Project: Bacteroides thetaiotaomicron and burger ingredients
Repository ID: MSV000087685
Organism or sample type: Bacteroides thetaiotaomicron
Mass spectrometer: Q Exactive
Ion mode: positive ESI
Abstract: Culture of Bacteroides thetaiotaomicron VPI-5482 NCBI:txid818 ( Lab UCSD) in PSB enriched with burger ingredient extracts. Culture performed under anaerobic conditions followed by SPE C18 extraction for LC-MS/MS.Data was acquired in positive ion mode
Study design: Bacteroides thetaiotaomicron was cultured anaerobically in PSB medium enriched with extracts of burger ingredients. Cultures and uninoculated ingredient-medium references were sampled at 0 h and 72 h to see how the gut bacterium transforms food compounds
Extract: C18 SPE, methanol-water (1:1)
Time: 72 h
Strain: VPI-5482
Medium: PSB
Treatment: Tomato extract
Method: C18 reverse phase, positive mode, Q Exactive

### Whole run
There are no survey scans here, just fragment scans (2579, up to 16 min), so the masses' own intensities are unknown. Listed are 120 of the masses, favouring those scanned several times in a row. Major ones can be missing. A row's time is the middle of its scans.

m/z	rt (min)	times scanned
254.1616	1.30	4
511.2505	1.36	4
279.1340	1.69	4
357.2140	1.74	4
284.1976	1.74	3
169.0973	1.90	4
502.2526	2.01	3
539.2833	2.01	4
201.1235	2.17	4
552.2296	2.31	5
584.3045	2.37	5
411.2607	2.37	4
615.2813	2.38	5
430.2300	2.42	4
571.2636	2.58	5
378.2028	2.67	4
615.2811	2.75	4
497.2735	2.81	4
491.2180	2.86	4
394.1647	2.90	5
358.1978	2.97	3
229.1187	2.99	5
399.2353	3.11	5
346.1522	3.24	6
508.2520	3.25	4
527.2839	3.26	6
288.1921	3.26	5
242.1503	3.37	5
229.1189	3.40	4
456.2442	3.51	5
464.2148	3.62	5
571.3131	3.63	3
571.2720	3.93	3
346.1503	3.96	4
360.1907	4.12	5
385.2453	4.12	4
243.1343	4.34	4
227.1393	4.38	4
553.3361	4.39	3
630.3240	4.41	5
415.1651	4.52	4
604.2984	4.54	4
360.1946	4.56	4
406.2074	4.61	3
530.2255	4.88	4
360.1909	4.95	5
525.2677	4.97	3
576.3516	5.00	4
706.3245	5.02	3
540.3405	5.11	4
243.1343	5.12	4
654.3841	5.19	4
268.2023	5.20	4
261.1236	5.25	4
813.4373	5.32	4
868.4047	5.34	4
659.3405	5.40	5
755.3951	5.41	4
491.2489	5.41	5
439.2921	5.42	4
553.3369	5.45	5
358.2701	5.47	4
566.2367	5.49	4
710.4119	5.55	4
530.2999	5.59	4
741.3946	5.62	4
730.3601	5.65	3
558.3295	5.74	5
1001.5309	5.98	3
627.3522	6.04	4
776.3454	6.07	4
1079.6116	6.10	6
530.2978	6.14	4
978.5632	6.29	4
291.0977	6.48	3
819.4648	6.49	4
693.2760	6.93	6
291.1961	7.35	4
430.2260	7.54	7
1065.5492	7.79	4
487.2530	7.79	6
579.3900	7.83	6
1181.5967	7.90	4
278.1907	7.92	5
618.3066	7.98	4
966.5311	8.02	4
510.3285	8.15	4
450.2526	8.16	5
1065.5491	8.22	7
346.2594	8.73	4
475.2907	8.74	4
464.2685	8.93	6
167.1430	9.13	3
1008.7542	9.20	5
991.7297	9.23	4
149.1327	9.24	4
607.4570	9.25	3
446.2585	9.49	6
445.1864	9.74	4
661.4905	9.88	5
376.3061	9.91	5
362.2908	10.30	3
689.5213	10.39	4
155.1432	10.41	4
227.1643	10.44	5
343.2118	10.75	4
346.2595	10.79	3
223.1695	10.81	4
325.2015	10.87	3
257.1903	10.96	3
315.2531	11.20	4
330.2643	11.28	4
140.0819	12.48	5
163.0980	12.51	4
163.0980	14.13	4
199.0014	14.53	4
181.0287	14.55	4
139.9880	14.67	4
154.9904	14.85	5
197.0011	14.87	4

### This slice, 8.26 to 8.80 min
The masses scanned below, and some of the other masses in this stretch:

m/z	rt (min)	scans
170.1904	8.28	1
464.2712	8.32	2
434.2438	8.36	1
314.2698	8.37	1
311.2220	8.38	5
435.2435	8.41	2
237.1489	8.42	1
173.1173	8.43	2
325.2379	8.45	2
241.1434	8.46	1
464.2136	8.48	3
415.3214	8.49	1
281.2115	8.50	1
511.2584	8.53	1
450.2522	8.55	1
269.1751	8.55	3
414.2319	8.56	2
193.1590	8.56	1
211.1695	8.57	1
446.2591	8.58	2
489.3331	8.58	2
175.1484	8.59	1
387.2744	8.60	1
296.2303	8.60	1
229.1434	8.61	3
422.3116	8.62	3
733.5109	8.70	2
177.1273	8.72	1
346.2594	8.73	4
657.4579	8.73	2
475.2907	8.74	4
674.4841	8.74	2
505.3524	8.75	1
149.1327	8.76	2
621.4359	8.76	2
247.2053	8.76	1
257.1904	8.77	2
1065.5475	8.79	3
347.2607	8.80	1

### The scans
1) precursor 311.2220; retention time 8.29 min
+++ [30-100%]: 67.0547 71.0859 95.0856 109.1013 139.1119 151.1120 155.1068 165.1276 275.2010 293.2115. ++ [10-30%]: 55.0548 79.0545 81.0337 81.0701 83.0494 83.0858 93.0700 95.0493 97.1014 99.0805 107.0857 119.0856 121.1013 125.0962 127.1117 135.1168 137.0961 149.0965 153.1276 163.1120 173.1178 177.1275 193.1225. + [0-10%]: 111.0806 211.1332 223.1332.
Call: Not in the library, but it fragments like FA 18:3;O offset by +15.9949 = +O. So [M+H]+ of C18H30O4. Treat the relationship as a lead only.
Peaks:
55.0548: C4H7+
67.0547: C5H7+
71.0859: C5H11+
79.0545: C6H7+
81.0337: C5H5O+
81.0701: C6H9+
83.0494: C5H7O+
83.0858: C6H11+
93.0700: C7H9+
95.0493: C6H7O+
95.0856: C7H11+
97.1014: C7H13+
99.0805: C6H11O+
107.0857: C8H11+
109.1013: C8H13+
111.0806: C7H11O+
119.0856: C9H11+
121.1013: C9H13+
125.0962: C8H13O+
135.1168: C10H15+
137.0961: C9H13O+
139.1119: C9H15O+
149.0965: C10H13O+
151.1120: C10H15O+
153.1276: C10H17O+
163.1120: C11H15O+
165.1276: C11H17O+
177.1275: C12H17O+
293.2115: C18H29O3+ loss of H2O

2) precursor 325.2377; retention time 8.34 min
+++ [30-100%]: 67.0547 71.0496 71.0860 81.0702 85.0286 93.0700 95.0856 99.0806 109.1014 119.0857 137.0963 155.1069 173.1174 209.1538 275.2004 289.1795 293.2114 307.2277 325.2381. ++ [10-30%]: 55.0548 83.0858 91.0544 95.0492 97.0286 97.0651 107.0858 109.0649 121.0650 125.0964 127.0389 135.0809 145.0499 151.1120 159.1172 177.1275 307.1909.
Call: Level 4: C19H33O4+.
Peaks:
55.0548: C4H7+
67.0547: C5H7+
71.0496: C4H7O+
71.0860: C5H11+
81.0702: C6H9+
83.0858: C6H11+
85.0286: C4H5O2+
91.0544: C7H7+
93.0700: C7H9+
95.0492: C6H7O+
95.0856: C7H11+
97.0286: C5H5O2+
97.0651: C6H9O+
99.0806: C6H11O+
107.0858: C8H11+
109.0649: C7H9O+
109.1014: C8H13+
119.0857: C9H11+
121.0650: C8H9O+
125.0964: C8H13O+
127.0389: C6H7O3+
135.0809: C9H11O+
137.0963: C9H13O+
145.0499: C6H9O4+
151.1120: C10H15O+
155.1069: C9H15O2+
159.1172: C12H15+
173.1174: C9H17O3+
177.1275: C12H17O+
209.1538: C13H21O2+
275.2004: C18H27O2+
293.2114: C18H29O3+ loss of CH4O
307.2277: C19H31O3+ loss of H2O
325.2381: C19H33O4+ precursor

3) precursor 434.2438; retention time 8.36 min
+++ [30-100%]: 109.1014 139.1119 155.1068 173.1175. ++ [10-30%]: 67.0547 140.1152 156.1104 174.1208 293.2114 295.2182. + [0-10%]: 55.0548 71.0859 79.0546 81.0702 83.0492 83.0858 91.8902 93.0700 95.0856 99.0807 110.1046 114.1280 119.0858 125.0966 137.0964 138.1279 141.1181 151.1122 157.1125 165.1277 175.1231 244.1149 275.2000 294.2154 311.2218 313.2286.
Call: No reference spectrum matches. Formula candidates: C26H32N3O3+, score 0.52. Top candidate: [M+H]+ of C26H31N3O3. If C26H32N3O3+: fragments: 295.2182 C20H27N2+, 275.2000 C18H27O2+, 173.1175 C9H17O3+, 155.1068 C9H15O2+, 151.1122 C10H15O+, 139.1119 C9H15O+, 138.1279 C9H16N+, 137.0964 C9H13O+, 119.0858 C9H11+, 114.1280 C7H16N+, 109.1014 C8H13+, 95.0856 C7H11+, 93.0700 C7H9+, 83.0492 C5H7O+, 81.0702 C6H9+, 71.0859 C5H11+, 67.0547 C5H7+.

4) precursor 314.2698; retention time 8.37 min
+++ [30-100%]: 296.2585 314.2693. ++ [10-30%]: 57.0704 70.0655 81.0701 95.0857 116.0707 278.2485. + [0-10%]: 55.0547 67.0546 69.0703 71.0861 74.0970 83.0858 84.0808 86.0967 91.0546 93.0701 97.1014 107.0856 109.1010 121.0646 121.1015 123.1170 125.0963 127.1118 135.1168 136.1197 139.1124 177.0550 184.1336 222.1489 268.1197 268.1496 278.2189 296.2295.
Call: Ion formula C18H36NO3+; adduct and structure open. Estimated probability 1.00.
Peaks:
55.0547: C4H7+
57.0704: C4H9+
67.0546: C5H7+
69.0703: C5H9+
70.0655: C4H8N+
71.0861: C5H11+
74.0970: C4H12N+
81.0701: C6H9+
83.0858: C6H11+
84.0808: C5H10N+
86.0967: C5H12N+
91.0546: C7H7+
93.0701: C7H9+
95.0857: C7H11+
97.1014: C7H13+
107.0856: C8H11+
109.1010: C8H13+
116.0707: C5H10NO2+
121.0646: C8H9O+
121.1015: C9H13+
123.1170: C9H15+
125.0963: C8H13O+
127.1118: C8H15O+
135.1168: C10H15+
139.1124: C9H15O+
184.1336: C10H18NO2+
278.2485: C18H32NO+ loss of 2 H2O
296.2585: C18H34NO2+ loss of H2O
314.2693: C18H36NO3+ precursor

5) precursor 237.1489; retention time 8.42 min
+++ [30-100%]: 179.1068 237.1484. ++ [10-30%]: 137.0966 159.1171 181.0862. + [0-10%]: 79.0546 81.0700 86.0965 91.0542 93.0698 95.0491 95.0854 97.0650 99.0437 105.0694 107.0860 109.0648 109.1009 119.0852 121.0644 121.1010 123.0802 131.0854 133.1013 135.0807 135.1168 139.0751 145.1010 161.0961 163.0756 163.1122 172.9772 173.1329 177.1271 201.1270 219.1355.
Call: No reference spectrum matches. No confident formula. Mass differences fit 2 H2O to 201.1270, C4H8 to 181.0862, C2H4O2 to 177.1271. Small ions: 173.1329 C13H17+, 163.1122 C11H15O+, 159.1171 C12H15+, 145.1010 C11H13+, 137.0966 C9H13O+, 135.1168 C10H15+, 135.0807 C9H11O+, 133.1013 C10H13+, 131.0854 C10H11+, 121.1010 C9H13+, 119.0852 C9H11+, 109.1009 C8H13+, 109.0648 C7H9O+, 107.0860 C8H11+, 105.0694 C8H9+, 97.0650 C6H9O+, 95.0854 C7H11+, 95.0491 C6H7O+, 93.0698 C7H9+, 91.0542 C7H7+, 86.0965 C5H12N+, 81.0700 C6H9+, 79.0546 C6H7+.

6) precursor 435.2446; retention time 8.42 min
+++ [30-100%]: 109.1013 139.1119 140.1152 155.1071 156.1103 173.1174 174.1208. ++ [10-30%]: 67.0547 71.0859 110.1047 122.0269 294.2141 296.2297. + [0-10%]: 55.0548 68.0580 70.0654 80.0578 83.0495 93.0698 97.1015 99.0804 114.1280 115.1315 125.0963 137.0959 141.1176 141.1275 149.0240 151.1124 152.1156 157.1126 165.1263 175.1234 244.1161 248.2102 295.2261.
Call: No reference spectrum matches. No confident formula. Small ions: 173.1174 C9H17O3+, 155.1071 C9H15O2+, 151.1124 C10H15O+, 141.1275 C9H17O+, 139.1119 C9H15O+, 125.0963 C8H13O+, 109.1013 C8H13+, 99.0804 C6H11O+, 93.0698 C7H9+, 71.0859 C5H11+, 70.0654 C4H8N+, 67.0547 C5H7+, 55.0548 C4H7+.

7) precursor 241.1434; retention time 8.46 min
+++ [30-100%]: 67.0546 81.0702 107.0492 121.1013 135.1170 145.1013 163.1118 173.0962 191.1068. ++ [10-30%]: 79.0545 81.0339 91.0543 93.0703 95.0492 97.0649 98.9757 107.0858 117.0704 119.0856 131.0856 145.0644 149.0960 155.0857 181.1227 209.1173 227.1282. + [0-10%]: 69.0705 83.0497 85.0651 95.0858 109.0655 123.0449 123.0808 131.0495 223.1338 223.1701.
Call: Likely formula C13H20O4 ([M+H]+, ion C13H21O4+). Estimated probability 0.87.
Candidates for C13H20O4 [M+H]+, with the chance of each:
methyl 7-(3-hydroxy-5-oxocyclopenten-1-yl)heptanoate, COC(=O)CCCCCCC1=CC(O)CC1=O: 0.19
methyl 7-(3-oxo-6-oxabicyclo[3.1.0]hexan-2-yl)heptanoate, COC(=O)CCCCCCC1C(=O)CC2OC21: 0.03
none of these: 0.78
Peaks:
67.0546: C5H7+
69.0705: C5H9+
79.0545: C6H7+
81.0339: C5H5O+
81.0702: C6H9+
83.0497: C5H7O+
85.0651: C5H9O+
91.0543: C7H7+
93.0703: C7H9+
95.0492: C6H7O+
95.0858: C7H11+
97.0649: C6H9O+
107.0492: C7H7O+
107.0858: C8H11+
109.0655: C7H9O+
117.0704: C9H9+
119.0856: C9H11+
121.1013: C9H13+
123.0449: C7H7O2+
123.0808: C8H11O+
131.0495: C9H7O+
131.0856: C10H11+
135.1170: C10H15+
145.0644: C10H9O+
145.1013: C11H13+
149.0960: C10H13O+ loss of C3H8O3
155.0857: C12H11+
163.1118: C11H15O+ loss of C2H6O3
173.0962: C12H13O+
181.1227: C11H17O2+ loss of C2H4O2
191.1068: C12H15O2+
209.1173: C12H17O3+ loss of CH4O
223.1338: C13H19O3+ loss of H2O
227.1282: C12H19O4+ loss of CH2

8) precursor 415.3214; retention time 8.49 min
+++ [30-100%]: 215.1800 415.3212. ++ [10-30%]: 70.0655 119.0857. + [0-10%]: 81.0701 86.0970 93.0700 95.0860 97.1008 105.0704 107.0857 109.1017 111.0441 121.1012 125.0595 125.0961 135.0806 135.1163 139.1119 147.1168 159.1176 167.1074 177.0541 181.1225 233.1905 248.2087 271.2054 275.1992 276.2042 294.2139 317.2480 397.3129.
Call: Formula only (level 4): ion C27H43O3+; adduct uncertain.
Peaks:
81.0701: C6H9+
93.0700: C7H9+
95.0860: C7H11+
97.1008: C7H13+
105.0704: C8H9+
107.0857: C8H11+
109.1017: C8H13+
111.0441: C6H7O2+
119.0857: C9H11+
121.1012: C9H13+
125.0595: C7H9O2+
125.0961: C8H13O+
135.0806: C9H11O+
135.1163: C10H15+
139.1119: C9H15O+
147.1168: C11H15+
159.1176: C12H15+
167.1074: C10H15O2+
177.0541: C10H9O3+
181.1225: C11H17O2+
215.1800: C16H23+
233.1905: C16H25O+
271.2054: C19H27O+
317.2480: C21H33O2+ loss of C6H10O
415.3212: C27H43O3+ precursor

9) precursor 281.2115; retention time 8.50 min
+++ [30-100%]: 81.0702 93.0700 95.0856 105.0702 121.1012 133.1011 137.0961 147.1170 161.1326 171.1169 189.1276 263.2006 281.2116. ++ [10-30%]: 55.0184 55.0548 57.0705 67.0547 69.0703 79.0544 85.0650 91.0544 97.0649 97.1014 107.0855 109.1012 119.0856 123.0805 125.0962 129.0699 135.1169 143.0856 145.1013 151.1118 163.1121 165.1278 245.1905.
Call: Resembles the [M+H]+ spectrum of FA 18:3;O (m/z 295.2268); the precursor differs by -CH2. So [M+H]+ of C17H28O3. Reads as one CH2 fewer (demethylated form or lower homolog). The link is tentative.
Peaks:
55.0548: C4H7+
57.0705: C4H9+
67.0547: C5H7+
69.0703: C5H9+
79.0544: C6H7+
81.0702: C6H9+
85.0650: C5H9O+
91.0544: C7H7+
93.0700: C7H9+
95.0856: C7H11+
97.0649: C6H9O+
97.1014: C7H13+
105.0702: C8H9+
107.0855: C8H11+
109.1012: C8H13+
119.0856: C9H11+
121.1012: C9H13+
123.0805: C8H11O+
125.0962: C8H13O+
133.1011: C10H13+
135.1169: C10H15+
137.0961: C9H13O+
145.1013: C11H13+
147.1170: C11H15+
151.1118: C10H15O+
161.1326: C12H17+
163.1121: C11H15O+
165.1278: C11H17O+
263.2006: C17H27O2+ loss of H2O
281.2116: C17H29O3+ precursor

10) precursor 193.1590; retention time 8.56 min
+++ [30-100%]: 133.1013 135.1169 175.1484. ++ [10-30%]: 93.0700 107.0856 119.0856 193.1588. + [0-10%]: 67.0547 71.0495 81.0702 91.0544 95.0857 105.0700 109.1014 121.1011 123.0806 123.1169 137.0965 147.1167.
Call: Likely formula C13H20O ([M+H]+, ion C13H21O+). Estimated probability 0.78.
Candidates for C13H20O [M+H]+, with the chance of each:
Ionone, CC(=O)C=CC1C(C)=CCCC1(C)C: 0.10
1-(3-methyl-6-prop-1-en-2-ylcyclohex-2-en-1-yl)propan-2-one, C=C(C)C1CCC(C)=CC1CC(C)=O: 0.05
pseudoionone, CC(=O)C=CC=C(C)CCC=C(C)C: 0.04
none of these: 0.81
Peaks:
81.0702: C6H9+
93.0700: C7H9+
95.0857: C7H11+ loss of C6H10O
105.0700: C8H9+ loss of C5H12O
107.0856: C8H11+ loss of C5H10O
119.0856: C9H11+ loss of C4H10O
133.1013: C10H13+ loss of C3H8O
135.1169: C10H15+ loss of C3H6O
175.1484: C13H19+ loss of H2O
193.1588: C13H21O+ precursor

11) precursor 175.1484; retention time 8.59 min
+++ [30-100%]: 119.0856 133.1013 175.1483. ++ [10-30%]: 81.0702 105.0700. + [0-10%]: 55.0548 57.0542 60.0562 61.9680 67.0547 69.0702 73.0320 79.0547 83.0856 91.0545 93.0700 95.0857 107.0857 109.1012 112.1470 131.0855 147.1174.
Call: Elutes with scan 10, and the two masses fit one molecule, C13H20O, as [M+H]+ there and [M+H-H2O]+ here. The ion is then C13H19+.
Candidates for C13H20O [M+H-H2O]+, with the chance of each:
2,5,5-trimethyl-1,3,6,7-tetrahydronaphthalen-2-ol, CC1(O)CC=C2C(=CCCC2(C)C)C1: 0.12
CC1=CC2=CC(O)CC(C)(C)C2CC1 (in silico): 0.03
none of these: 0.85
Peaks:
55.0548: C4H7+
67.0547: C5H7+
69.0702: C5H9+
81.0702: C6H9+ loss of C7H10
83.0856: C6H11+ loss of C7H8
91.0545: C7H7+ loss of C6H12
93.0700: C7H9+ loss of C6H10
95.0857: C7H11+ loss of C6H8
105.0700: C8H9+ loss of C5H10
107.0857: C8H11+ loss of C5H8
109.1012: C8H13+ loss of C5H6
119.0856: C9H11+ loss of C4H8
133.1013: C10H13+ loss of C3H6
147.1174: C11H15+ loss of C2H4
175.1483: C13H19+ precursor

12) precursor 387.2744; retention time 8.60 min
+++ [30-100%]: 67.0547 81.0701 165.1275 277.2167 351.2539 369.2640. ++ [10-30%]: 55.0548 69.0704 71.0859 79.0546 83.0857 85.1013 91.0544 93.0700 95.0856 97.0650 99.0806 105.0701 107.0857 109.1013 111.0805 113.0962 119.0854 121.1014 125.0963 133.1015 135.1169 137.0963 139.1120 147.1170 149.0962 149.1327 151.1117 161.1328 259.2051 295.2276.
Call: Likely formula C21H38O6 ([M+H]+, ion C21H39O6+). Estimated probability 0.77.
Peaks:
55.0548: C4H7+
67.0547: C5H7+
69.0704: C5H9+
71.0859: C5H11+
79.0546: C6H7+
81.0701: C6H9+
83.0857: C6H11+
85.1013: C6H13+
91.0544: C7H7+
93.0700: C7H9+
95.0856: C7H11+
97.0650: C6H9O+
99.0806: C6H11O+
105.0701: C8H9+
107.0857: C8H11+
109.1013: C8H13+
111.0805: C7H11O+
113.0962: C7H13O+
119.0854: C9H11+
121.1014: C9H13+
125.0963: C8H13O+
133.1015: C10H13+
135.1169: C10H15+
137.0963: C9H13O+
139.1120: C9H15O+
147.1170: C11H15+
149.0962: C10H13O+
149.1327: C11H17+
151.1117: C10H15O+
161.1328: C12H17+
165.1275: C11H17O+
259.2051: C18H27O+
277.2167: C18H29O2+
295.2276: C18H31O3+ loss of C3H8O3
351.2539: C21H35O4+ loss of 2 H2O
369.2640: C21H37O5+ loss of H2O

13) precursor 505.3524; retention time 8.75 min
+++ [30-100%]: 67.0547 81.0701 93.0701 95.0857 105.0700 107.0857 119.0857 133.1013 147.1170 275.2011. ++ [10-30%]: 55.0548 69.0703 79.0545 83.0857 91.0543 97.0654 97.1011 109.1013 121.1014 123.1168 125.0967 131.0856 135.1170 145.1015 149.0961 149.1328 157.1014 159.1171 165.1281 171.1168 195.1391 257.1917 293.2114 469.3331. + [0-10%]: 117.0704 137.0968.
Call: Ion formula C30H49O6+; adduct and structure open. Estimated probability 0.99.
Peaks:
55.0548: C4H7+
67.0547: C5H7+
69.0703: C5H9+
79.0545: C6H7+
81.0701: C6H9+
83.0857: C6H11+
91.0543: C7H7+
93.0701: C7H9+
95.0857: C7H11+
97.0654: C6H9O+
97.1011: C7H13+
105.0700: C8H9+
107.0857: C8H11+
109.1013: C8H13+
117.0704: C9H9+
119.0857: C9H11+
121.1014: C9H13+
123.1168: C9H15+
125.0967: C8H13O+
131.0856: C10H11+
133.1013: C10H13+
135.1170: C10H15+
137.0968: C9H13O+
145.1015: C11H13+
147.1170: C11H15+
149.0961: C10H13O+
149.1328: C11H17+
157.1014: C12H13+
159.1171: C12H15+
165.1281: C11H17O+
171.1168: C13H15+
195.1391: C12H19O2+
275.2011: C18H27O2+
293.2114: C18H29O3+
469.3331: C30H45O4+ loss of 2 H2O

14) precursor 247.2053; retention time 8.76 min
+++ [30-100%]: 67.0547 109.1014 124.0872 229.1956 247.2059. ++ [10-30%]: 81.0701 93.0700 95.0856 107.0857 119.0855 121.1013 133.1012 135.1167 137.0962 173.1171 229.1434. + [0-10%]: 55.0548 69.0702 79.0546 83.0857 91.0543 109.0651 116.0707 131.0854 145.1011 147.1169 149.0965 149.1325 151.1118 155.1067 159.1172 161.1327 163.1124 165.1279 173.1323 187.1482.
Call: Ion formula C17H27O+; adduct and structure open. Estimated probability 1.00.
Peaks:
55.0548: C4H7+
67.0547: C5H7+
69.0702: C5H9+
79.0546: C6H7+
81.0701: C6H9+
83.0857: C6H11+
91.0543: C7H7+
93.0700: C7H9+
95.0856: C7H11+
107.0857: C8H11+
109.0651: C7H9O+
109.1014: C8H13+
119.0855: C9H11+
121.1013: C9H13+
131.0854: C10H11+
133.1012: C10H13+
135.1167: C10H15+
137.0962: C9H13O+
145.1011: C11H13+
147.1169: C11H15+
149.0965: C10H13O+ loss of C7H14
149.1325: C11H17+ loss of C6H10O
151.1118: C10H15O+ loss of C7H12
159.1172: C12H15+ loss of C5H12O
161.1327: C12H17+ loss of C5H10O
163.1124: C11H15O+ loss of C6H12
165.1279: C11H17O+ loss of C6H10
173.1323: C13H17+ loss of C4H10O
187.1482: C14H19+ loss of C3H8O
229.1956: C17H25+ loss of H2O
247.2059: C17H27O+ precursor

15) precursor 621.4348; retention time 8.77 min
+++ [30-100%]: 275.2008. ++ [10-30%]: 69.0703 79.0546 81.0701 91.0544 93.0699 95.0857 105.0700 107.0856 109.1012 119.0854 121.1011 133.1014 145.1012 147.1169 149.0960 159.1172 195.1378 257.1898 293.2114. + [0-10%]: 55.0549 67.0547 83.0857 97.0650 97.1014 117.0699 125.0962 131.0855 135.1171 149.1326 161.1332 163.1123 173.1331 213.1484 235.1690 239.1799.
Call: Ion formula C36H61O8+; adduct and structure open. Estimated probability 0.98.
Peaks:
55.0549: C4H7+
67.0547: C5H7+
69.0703: C5H9+
79.0546: C6H7+
81.0701: C6H9+
83.0857: C6H11+
91.0544: C7H7+
93.0699: C7H9+
95.0857: C7H11+
97.0650: C6H9O+
97.1014: C7H13+
105.0700: C8H9+
107.0856: C8H11+
109.1012: C8H13+
117.0699: C9H9+
119.0854: C9H11+
121.1011: C9H13+
125.0962: C8H13O+
131.0855: C10H11+
133.1014: C10H13+
135.1171: C10H15+
145.1012: C11H13+
147.1169: C11H15+
149.0960: C10H13O+
149.1326: C11H17+
159.1172: C12H15+
161.1332: C12H17+
163.1123: C11H15O+
173.1331: C13H17+
195.1378: C12H19O2+
213.1484: C12H21O3+
235.1690: C15H23O2+
239.1799: C18H23+
257.1898: C18H25O+
275.2008: C18H27O2+
293.2114: C18H29O3+

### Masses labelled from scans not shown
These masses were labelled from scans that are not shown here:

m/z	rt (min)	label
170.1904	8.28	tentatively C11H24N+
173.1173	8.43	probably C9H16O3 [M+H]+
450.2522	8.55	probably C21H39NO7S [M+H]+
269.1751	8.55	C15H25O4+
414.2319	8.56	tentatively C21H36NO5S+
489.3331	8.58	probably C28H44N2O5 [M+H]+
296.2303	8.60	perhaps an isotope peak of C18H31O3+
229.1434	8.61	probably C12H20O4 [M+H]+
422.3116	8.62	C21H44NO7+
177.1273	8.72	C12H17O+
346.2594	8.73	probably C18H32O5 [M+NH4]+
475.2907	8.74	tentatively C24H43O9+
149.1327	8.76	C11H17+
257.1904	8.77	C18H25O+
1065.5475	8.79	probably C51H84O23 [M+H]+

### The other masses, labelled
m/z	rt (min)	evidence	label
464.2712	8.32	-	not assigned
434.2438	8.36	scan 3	not assigned
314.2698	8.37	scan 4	C18H36NO3+
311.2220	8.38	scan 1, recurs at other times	probably C18H30O4 [M+H]+ (perhaps background, or a peak's tail)
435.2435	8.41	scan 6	not assigned
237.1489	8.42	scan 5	not assigned
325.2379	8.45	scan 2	C19H33O4+
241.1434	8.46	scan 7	probably C13H20O4 [M+H]+
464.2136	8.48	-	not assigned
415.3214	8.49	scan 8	C27H43O3+
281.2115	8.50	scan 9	probably C17H28O3 [M+H]+
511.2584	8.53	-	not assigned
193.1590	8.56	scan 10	probably C13H20O [M+H]+
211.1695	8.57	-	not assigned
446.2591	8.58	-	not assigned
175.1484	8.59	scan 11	C13H19+
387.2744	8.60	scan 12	probably C21H38O6 [M+H]+
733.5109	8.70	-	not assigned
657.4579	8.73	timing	probably [2M+H]+ of the molecule that gives 346.2594 (C18H32O5)
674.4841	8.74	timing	probably [2M+NH4]+ of the molecule that gives 346.2594 (C18H32O5)
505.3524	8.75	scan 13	C30H49O6+
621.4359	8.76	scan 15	C36H61O8+
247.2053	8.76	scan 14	C17H27O+
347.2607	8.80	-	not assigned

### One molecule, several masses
- At 8.73 min, 3 masses probably come from one molecule, C18H32O5: 346.2594 [M+NH4]+, 657.4579 [2M+H]+ and 674.4841 [2M+NH4]+.